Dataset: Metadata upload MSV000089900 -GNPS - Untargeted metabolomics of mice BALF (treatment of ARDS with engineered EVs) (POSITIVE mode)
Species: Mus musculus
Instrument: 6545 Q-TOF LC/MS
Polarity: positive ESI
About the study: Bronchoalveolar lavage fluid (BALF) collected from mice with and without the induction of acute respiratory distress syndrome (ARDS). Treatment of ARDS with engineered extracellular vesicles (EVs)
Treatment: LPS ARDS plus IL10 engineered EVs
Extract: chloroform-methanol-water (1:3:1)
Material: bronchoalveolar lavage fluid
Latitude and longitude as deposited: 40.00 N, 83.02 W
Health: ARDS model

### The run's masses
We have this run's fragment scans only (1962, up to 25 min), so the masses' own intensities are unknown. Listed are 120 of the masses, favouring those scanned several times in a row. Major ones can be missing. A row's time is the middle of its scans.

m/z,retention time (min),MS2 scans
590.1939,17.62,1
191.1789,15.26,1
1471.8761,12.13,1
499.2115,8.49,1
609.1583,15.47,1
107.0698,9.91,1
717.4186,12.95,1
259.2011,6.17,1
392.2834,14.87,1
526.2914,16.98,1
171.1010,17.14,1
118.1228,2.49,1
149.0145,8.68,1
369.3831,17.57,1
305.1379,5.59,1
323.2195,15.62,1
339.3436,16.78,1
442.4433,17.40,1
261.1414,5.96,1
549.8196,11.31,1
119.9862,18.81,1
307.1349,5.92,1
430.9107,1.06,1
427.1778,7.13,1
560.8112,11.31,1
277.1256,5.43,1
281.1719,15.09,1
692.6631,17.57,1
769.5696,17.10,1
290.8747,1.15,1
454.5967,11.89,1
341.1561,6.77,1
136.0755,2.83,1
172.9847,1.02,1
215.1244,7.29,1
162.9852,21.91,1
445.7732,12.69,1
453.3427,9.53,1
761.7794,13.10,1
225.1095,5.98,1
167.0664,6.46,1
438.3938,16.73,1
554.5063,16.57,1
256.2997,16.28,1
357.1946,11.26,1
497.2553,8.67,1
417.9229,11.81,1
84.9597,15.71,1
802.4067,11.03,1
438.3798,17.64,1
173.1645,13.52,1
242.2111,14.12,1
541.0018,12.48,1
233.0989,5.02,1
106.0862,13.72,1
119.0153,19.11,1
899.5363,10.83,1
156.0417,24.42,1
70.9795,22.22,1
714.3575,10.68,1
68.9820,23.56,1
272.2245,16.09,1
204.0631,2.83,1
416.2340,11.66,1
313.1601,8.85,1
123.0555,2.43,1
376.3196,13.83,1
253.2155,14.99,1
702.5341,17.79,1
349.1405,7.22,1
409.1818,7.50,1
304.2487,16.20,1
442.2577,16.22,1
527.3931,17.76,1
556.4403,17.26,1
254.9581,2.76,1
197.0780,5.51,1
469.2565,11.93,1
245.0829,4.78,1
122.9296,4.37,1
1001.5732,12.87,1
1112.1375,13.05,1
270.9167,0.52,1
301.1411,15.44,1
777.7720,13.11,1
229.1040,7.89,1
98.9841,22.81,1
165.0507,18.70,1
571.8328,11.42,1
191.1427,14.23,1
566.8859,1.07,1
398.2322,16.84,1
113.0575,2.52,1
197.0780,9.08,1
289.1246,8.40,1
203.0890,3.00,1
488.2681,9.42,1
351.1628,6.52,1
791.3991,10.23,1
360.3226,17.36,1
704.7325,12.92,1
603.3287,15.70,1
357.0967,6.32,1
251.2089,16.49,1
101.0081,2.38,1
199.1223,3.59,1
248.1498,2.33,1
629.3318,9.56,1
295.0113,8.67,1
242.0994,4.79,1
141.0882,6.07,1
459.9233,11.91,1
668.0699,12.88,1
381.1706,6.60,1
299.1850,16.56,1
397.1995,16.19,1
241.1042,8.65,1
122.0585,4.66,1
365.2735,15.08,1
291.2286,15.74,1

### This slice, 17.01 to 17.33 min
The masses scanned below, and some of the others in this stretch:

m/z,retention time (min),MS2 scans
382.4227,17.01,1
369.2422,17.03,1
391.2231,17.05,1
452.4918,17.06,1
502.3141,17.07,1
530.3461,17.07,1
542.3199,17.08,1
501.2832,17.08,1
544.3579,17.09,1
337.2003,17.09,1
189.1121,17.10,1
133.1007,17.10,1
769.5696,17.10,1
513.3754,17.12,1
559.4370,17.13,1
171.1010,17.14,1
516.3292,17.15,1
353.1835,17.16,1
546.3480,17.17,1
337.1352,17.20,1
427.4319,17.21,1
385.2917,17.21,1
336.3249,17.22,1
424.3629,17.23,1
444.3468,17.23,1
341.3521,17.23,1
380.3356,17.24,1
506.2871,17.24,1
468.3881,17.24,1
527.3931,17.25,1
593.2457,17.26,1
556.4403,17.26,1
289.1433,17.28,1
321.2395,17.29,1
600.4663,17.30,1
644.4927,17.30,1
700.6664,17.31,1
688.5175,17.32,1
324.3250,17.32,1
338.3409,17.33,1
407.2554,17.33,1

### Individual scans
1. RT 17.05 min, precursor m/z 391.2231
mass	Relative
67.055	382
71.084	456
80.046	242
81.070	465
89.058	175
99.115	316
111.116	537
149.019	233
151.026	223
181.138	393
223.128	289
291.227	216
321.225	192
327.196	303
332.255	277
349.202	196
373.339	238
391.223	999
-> Likely formula C24H32O3 ([M+Na]+, ion C24H32NaO3+). This ion alone may not settle the call. Confidence 0.85.
Peaks:
- 67.055 = C5H7+
- 71.084 = C5H11+
- 81.070 = C6H9+
- 99.115 = C7H15+
- 111.116 = C8H15+
- 149.019 = C6H6NaO3+
- 223.128 = C11H20NaO3+
- 327.196 = C21H27O3+ (loss of C3H5Na)
- 391.223 = C24H32NaO3+ (precursor)

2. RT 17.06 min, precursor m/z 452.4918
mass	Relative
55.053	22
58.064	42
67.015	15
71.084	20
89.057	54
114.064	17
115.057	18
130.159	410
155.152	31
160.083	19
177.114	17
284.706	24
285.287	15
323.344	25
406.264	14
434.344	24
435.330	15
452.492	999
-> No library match. No formula scored well.

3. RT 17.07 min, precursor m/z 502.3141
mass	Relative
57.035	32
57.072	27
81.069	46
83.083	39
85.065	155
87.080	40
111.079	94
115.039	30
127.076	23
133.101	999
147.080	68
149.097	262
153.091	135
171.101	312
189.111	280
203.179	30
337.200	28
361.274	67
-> Likely CCCc1ccc(C2OC(C(O)CO)C3OC(c4ccc(CCC)cc4)OC(CCC)C3O2)cc1 (C29H40O6, [M+NH4]+). Confidence 0.79. Class: Benzene and substituted derivatives.
Peaks:
- 81.069 = C6H9+
- 85.065 = C5H9O+
- 87.080 = C5H11O+
- 111.079 = C7H11O+
- 133.101 = C10H13+
- 147.080 = C10H11O+
- 153.091 = C9H13O2+
- 171.101 = C9H15O3+
- 189.111 = C9H17O4+
Ranked candidates for C29H40O6 [M+NH4]+:
- CCCc1ccc(C2OC(C(O)CO)C3OC(c4ccc(CCC)cc4)OC(CCC)C3O2)cc1 (0.79)
- other (0.21)

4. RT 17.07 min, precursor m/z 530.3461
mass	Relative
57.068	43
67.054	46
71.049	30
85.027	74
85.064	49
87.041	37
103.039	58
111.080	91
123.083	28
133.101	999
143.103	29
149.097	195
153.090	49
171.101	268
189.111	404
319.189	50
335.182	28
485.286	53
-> Likely formula C31H44O6 ([M+NH4]+, ion C31H48NO6+). Confidence 0.86.
Peaks:
- 57.068 = C4H9+
- 67.054 = C5H7+
- 85.027 = C4H5O2+
- 85.064 = C5H9O+
- 103.039 = C4H7O3+
- 111.080 = C7H11O+
- 133.101 = C10H13+
- 149.097 = C10H13O+
- 153.090 = C9H13O2+
- 171.101 = C9H15O3+
- 189.111 = C9H17O4+
- 319.189 = C19H27O4+
- 485.286 = C29H41O6+ (loss of C2H7N)

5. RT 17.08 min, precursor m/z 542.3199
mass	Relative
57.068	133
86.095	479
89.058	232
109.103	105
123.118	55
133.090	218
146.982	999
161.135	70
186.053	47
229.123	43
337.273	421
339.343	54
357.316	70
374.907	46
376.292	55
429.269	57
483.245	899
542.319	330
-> Likely formula C26H50NO7P ([M+Na]+, ion C26H50NNaO7P+). Confidence 0.88.
Peaks:
- 57.068 = C4H9+
- 86.095 = C5H12N+
- 229.123 = C15H17O2+
- 337.273 = C21H37O3+
- 357.316 = C25H41O+
- 429.269 = C21H43NaO5P+
- 483.245 = C23H41NaO7P+ (loss of C3H9N)
- 542.319 = C26H50NNaO7P+ (precursor)

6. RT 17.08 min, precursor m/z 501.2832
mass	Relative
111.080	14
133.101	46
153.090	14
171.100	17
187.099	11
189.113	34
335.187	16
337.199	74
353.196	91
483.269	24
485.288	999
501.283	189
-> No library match. Candidate ion formulas, none certain: C29H41O7+, score 0.89. Assuming C29H41O7+: fragments: 353.196 C19H29O6+, 337.199 C19H29O5+, 133.101 C10H13+.

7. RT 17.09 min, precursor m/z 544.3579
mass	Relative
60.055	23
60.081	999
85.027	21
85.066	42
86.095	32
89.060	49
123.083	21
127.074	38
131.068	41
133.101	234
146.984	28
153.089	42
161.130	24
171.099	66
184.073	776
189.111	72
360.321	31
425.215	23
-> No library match. Candidate ion formulas, none certain: C27H50N3O8+, score 0.15.

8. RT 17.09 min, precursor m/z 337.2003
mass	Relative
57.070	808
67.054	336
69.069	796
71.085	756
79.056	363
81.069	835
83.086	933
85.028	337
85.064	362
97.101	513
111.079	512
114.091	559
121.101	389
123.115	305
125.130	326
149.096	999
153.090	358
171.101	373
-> Likely formula C19H28O5 ([M+H]+, ion C19H29O5+). This scan alone may not settle the call. Confidence 0.87.
Peaks:
- 57.070 = C4H9+
- 67.054 = C5H7+
- 69.069 = C5H9+
- 71.085 = C5H11+
- 81.069 = C6H9+
- 83.086 = C6H11+
- 85.028 = C4H5O2+
- 85.064 = C5H9O+
- 97.101 = C7H13+
- 111.079 = C7H11O+
- 121.101 = C9H13+
- 123.115 = C9H15+
- 149.096 = C10H13O+
- 153.090 = C9H13O2+
- 171.101 = C9H15O3+

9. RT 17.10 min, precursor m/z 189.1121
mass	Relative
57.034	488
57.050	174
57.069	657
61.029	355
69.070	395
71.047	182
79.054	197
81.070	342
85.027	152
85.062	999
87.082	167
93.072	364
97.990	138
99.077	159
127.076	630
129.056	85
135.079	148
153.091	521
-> The ion is C9H17O4+. Confidence 0.99.
Peaks:
- 57.034 = C3H5O+
- 57.069 = C4H9+
- 61.029 = C2H5O2+
- 69.070 = C5H9+
- 71.047 = C4H7O+
- 79.054 = C6H7+
- 81.070 = C6H9+
- 85.027 = C4H5O2+
- 87.082 = C5H11O+
- 127.076 = C7H11O2+ (loss of C2H6O2)
- 135.079 = C9H11O+ (loss of 3 H2O)
- 153.091 = C9H13O2+ (loss of 2 H2O)

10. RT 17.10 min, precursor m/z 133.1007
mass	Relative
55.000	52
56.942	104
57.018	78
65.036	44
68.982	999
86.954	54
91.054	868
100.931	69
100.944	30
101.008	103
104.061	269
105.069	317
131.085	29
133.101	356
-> Tentative composition C10H13+. May be an in-source fragment. Confidence 0.90.
Peaks:
- 91.054 = C7H7+ (loss of C3H6)
- 105.069 = C8H9+ (loss of C2H4)
- 133.101 = C10H13+ (precursor)

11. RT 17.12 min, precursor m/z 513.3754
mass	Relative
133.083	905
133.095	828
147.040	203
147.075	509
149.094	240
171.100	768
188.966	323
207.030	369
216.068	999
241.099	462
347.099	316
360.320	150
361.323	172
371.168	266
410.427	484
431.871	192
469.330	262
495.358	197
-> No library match. No formula scored well.

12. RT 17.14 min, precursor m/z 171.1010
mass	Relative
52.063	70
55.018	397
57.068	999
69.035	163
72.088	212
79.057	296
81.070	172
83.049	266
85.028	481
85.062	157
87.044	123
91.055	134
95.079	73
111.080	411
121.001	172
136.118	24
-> Likely formula C9H14O3 ([M+H]+, ion C9H15O3+). Confidence 0.79.
Peaks:
- 55.018 = C3H3O+
- 69.035 = C4H5O+
- 81.070 = C6H9+ (loss of C3H6O3)
- 83.049 = C5H7O+ (loss of C4H8O2)
- 85.028 = C4H5O2+ (loss of C5H10O)
- 87.044 = C4H7O2+ (loss of C5H8O)
- 91.055 = C7H7+
- 111.080 = C7H11O+ (loss of C2H4O2)

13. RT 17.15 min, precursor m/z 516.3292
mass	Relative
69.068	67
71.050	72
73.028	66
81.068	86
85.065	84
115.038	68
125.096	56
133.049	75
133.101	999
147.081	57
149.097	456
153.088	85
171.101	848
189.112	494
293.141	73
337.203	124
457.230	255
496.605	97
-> Tentative composition C30H46NO6+. This scan alone may not settle the call. Confidence 0.75.
Peaks:
- 69.068 = C5H9+
- 71.050 = C4H7O+
- 73.028 = C3H5O2+
- 85.065 = C5H9O+
- 115.038 = C5H7O3+
- 125.096 = C8H13O+
- 133.049 = C5H9O4+
- 133.101 = C10H13+
- 147.081 = C10H11O+
- 149.097 = C10H13O+
- 171.101 = C9H15O3+
- 189.112 = C9H17O4+

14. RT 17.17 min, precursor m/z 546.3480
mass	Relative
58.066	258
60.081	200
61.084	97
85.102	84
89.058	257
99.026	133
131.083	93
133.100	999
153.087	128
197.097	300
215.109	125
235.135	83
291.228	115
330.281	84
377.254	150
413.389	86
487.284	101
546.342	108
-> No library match. No formula scored well.

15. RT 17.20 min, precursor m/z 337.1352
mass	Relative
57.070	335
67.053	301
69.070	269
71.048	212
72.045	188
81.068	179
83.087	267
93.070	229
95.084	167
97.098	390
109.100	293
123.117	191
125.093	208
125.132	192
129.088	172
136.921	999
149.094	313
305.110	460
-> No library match. No formula scored well. Precursor loses CH4O to 305.110.

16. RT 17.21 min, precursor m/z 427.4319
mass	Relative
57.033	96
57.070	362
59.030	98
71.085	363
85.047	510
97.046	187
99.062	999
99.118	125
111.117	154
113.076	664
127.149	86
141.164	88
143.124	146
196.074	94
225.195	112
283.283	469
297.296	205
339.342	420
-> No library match. No formula scored well.

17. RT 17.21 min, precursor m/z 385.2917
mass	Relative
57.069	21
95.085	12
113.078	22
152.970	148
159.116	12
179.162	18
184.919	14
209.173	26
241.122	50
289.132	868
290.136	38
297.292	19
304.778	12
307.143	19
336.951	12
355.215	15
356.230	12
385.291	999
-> The ion is C20H42NaO5+. This ion alone may not settle the call. Some main peaks are unassigned, so the spectrum may be mixed.

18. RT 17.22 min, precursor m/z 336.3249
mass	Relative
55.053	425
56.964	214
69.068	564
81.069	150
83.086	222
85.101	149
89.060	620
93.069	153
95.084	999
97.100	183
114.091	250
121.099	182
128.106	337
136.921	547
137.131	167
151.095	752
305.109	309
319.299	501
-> Tentatively the lipid FA 22:2 amide (C22H41NO, [M+H]+). Confidence 0.58.
Peaks:
- 55.053 = C4H7+
- 81.069 = C6H9+
- 83.086 = C6H11+
- 85.101 = C6H13+
- 93.069 = C7H9+
- 95.084 = C7H11+
- 97.100 = C7H13+
- 114.091 = C6H12NO+
- 121.099 = C9H13+
- 128.106 = C7H14NO+
- 137.131 = C10H17+
- 319.299 = C22H39O+ (loss of NH3)

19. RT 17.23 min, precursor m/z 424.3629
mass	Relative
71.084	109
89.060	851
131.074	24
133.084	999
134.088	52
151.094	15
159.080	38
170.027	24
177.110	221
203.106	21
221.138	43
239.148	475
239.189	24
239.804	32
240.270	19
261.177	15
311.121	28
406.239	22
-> [M+NH4]+ of C22H46O6; probably Laureth-5, CCCCCCCCCCCCOCCOCCOCCOCCOCCO or a near isomer. Confidence 0.76. Class: Organooxygen compounds.
Peaks:
- 71.084 = C5H11+
- 239.148 = C10H23O6+
Ranked candidates for C22H46O6 [M+NH4]+:
- Laureth-5, CCCCCCCCCCCCOCCOCCOCCOCCOCCO (0.48)
- CCCCCCCCCCC(C)OCCOCCOCCOCCOCCO (0.17)
- CCCCCCCCCC(CC)OCCOCCOCCOCCOCCO (0.09)
- CCCCCCCC(CCCC)OCCOCCOCCOCCOCCO (0.04)
- other (0.22)

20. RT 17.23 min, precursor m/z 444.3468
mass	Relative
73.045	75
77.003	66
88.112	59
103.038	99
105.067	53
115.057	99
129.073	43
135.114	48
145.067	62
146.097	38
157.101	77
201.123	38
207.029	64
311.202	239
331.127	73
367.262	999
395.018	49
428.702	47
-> Tentative composition C28H46NO3+. Confidence 0.57.
Peaks:
- 88.112 = C5H14N+
- 103.038 = C4H7O3+
- 157.101 = C12H13+
- 367.262 = C25H35O2+

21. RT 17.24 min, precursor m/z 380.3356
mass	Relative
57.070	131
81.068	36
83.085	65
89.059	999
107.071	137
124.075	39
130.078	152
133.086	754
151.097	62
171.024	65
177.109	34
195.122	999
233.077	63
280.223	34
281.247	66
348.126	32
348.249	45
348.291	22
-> Tentatively 3,6,9,12-Tetraoxatetracosan-1-ol, CCCCCCCCCCCCOCCOCCOCCOCCO or a related isomer (C20H42O5, [M+NH4]+). Confidence 0.67.
Peaks:
- 57.070 = C4H9+
- 83.085 = C6H11+
- 107.071 = C4H11O3+
- 151.097 = C6H15O4+
- 195.122 = C8H19O5+
- 281.247 = C18H33O2+

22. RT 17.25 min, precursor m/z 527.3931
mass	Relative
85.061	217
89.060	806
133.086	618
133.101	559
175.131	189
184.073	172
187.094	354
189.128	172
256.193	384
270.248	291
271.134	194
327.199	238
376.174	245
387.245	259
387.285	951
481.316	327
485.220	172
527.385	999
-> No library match. No formula scored well.

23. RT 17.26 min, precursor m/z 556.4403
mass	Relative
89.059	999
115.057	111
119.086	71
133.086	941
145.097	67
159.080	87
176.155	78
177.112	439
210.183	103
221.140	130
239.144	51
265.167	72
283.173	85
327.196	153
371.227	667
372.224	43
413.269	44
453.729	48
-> [M+NH4]+ of C28H58O9; probably Octaethylene glycol monododecyl ether, CCCCCCCCCCCCOCCOCCOCCOCCOCCOCCOCCOCCO or a near isomer. Confidence 0.72.
Peaks:
- 89.059 = C4H9O2+
- 119.086 = C9H11+
- 133.086 = C6H13O3+
- 159.080 = C11H11O+
- 177.112 = C8H17O4+
- 210.183 = C13H24NO+
- 239.144 = C17H19O+
- 283.173 = C12H27O7+
- 371.227 = C16H35O9+
- 372.224 = C15H34NO9+

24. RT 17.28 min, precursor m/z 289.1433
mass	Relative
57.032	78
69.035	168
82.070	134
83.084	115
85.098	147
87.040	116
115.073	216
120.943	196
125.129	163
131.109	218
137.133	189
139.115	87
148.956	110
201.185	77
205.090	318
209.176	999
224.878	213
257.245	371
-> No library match. No formula scored well. Precursor loses HPO3 to 209.176.

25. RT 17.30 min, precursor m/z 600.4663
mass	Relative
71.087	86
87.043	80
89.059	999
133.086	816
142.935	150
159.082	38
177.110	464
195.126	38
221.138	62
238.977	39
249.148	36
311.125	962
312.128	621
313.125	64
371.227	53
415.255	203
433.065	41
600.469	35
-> [M+NH4]+ of C30H62O10; probably Polidocanol, CCCCCCCCCCCCOCCOCCOCCOCCOCCOCCOCCOCCOCCO or a near isomer. Confidence 0.78.
Peaks:
- 71.087 = C5H11+
- 87.043 = C4H7O2+
- 89.059 = C4H9O2+
- 133.086 = C6H13O3+
- 177.110 = C8H17O4+
- 221.138 = C10H21O5+
- 371.227 = C16H35O9+
- 415.255 = C18H39O10+
- 600.469 = C30H66NO10+ (precursor)

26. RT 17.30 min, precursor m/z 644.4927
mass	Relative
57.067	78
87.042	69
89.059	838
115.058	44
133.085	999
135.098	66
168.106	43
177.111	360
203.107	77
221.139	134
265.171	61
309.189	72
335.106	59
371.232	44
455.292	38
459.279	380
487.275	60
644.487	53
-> Likely formula C32H66O11 ([M+NH4]+, ion C32H70NO11+). Confidence 0.87. Class: Organooxygen compounds.
Peaks:
- 89.059 = C4H9O2+
- 133.085 = C6H13O3+
- 177.111 = C8H17O4+
- 203.107 = C13H15O2+
- 221.139 = C10H21O5+
- 309.189 = C14H29O7+
- 459.279 = C20H43O11+
- 644.487 = C32H70NO11+ (precursor)
Ranked candidates for C32H66O11 [M+NH4]+:
- CCCCCCCCCCCCOCCOCCOCCOCCOCCOCCOCCOCCOCCOCCO (0.37)
- CC(C)CC(C)CC(CC(C)C)OCCOCCOCCOCCOCCOCCOCCOCCOCCOCCO (0.06)
- CCCCCCCCCCC(C)OCCOCCOCCOCCOCCOCCOCCOCCOCCOCCO (in silico) (0.04)
- other (0.53)

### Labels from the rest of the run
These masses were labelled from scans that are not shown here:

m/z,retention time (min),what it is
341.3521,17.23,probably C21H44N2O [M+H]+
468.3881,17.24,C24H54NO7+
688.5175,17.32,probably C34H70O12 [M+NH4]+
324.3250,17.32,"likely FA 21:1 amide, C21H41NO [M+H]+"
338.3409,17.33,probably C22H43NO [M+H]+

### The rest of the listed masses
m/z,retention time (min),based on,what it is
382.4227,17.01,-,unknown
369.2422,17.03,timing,probably [M+H]+ of the molecule that gives 391.2231 (C24H32O3)
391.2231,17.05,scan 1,probably C24H32O3 [M+Na]+
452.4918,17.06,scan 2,unknown
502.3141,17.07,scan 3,"likely CCCc1ccc(C2OC(C(O)CO)C3OC(c4ccc(CCC)cc4)OC(CCC)C3O2)cc1, C29H40O6 [M+NH4]+"
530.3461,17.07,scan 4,probably C31H44O6 [M+NH4]+
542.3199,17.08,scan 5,probably C26H50NO7P [M+Na]+
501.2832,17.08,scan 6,unknown
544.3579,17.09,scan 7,unknown
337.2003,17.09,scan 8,probably C19H28O5 [M+H]+
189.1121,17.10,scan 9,C9H17O4+
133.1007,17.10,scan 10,tentatively C10H13+
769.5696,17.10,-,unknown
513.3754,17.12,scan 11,unknown
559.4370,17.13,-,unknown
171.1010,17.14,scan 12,probably C9H14O3 [M+H]+
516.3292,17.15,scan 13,tentatively C30H46NO6+
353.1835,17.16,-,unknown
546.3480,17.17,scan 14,unknown
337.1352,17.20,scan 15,unknown
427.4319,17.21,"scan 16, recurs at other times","unknown (perhaps background, or a peak's tail)"
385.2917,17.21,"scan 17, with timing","probably [M+Na]+ of the molecule that gives 380.3356 (tentatively 3,6,9,12-Tetraoxatetracosan-1-ol or an isomer), usually a lab contaminant"
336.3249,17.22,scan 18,"tentatively FA 22:2 amide, C22H41NO [M+H]+, usually a lab contaminant"
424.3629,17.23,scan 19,"likely Laureth-5 or an isomer, C22H46O6 [M+NH4]+, usually a lab contaminant"
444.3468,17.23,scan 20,tentatively C28H46NO3+
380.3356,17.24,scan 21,"tentatively 3,6,9,12-Tetraoxatetracosan-1-ol or an isomer, C20H42O5 [M+NH4]+, usually a lab contaminant"
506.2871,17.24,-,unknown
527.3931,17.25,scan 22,unknown
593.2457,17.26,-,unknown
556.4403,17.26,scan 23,"likely Octaethylene glycol monododecyl ether or an isomer, C28H58O9 [M+NH4]+, usually a lab contaminant"
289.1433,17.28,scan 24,unknown
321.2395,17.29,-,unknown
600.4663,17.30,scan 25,"likely Polidocanol or an isomer, C30H62O10 [M+NH4]+, usually a lab contaminant"
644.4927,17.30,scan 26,probably C32H66O11 [M+NH4]+
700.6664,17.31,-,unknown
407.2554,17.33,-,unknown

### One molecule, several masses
- At 17.05 min, 2 masses probably come from one molecule, C24H32O3: 391.2231 [M+Na]+ and 369.2422 [M+H]+.
- At 17.24 min, 2 masses probably come from one molecule, tentatively 3,6,9,12-Tetraoxatetracosan-1-ol or an isomer (C20H42O5), usually a lab contaminant: 380.3356 [M+NH4]+ and 385.2917 [M+Na]+.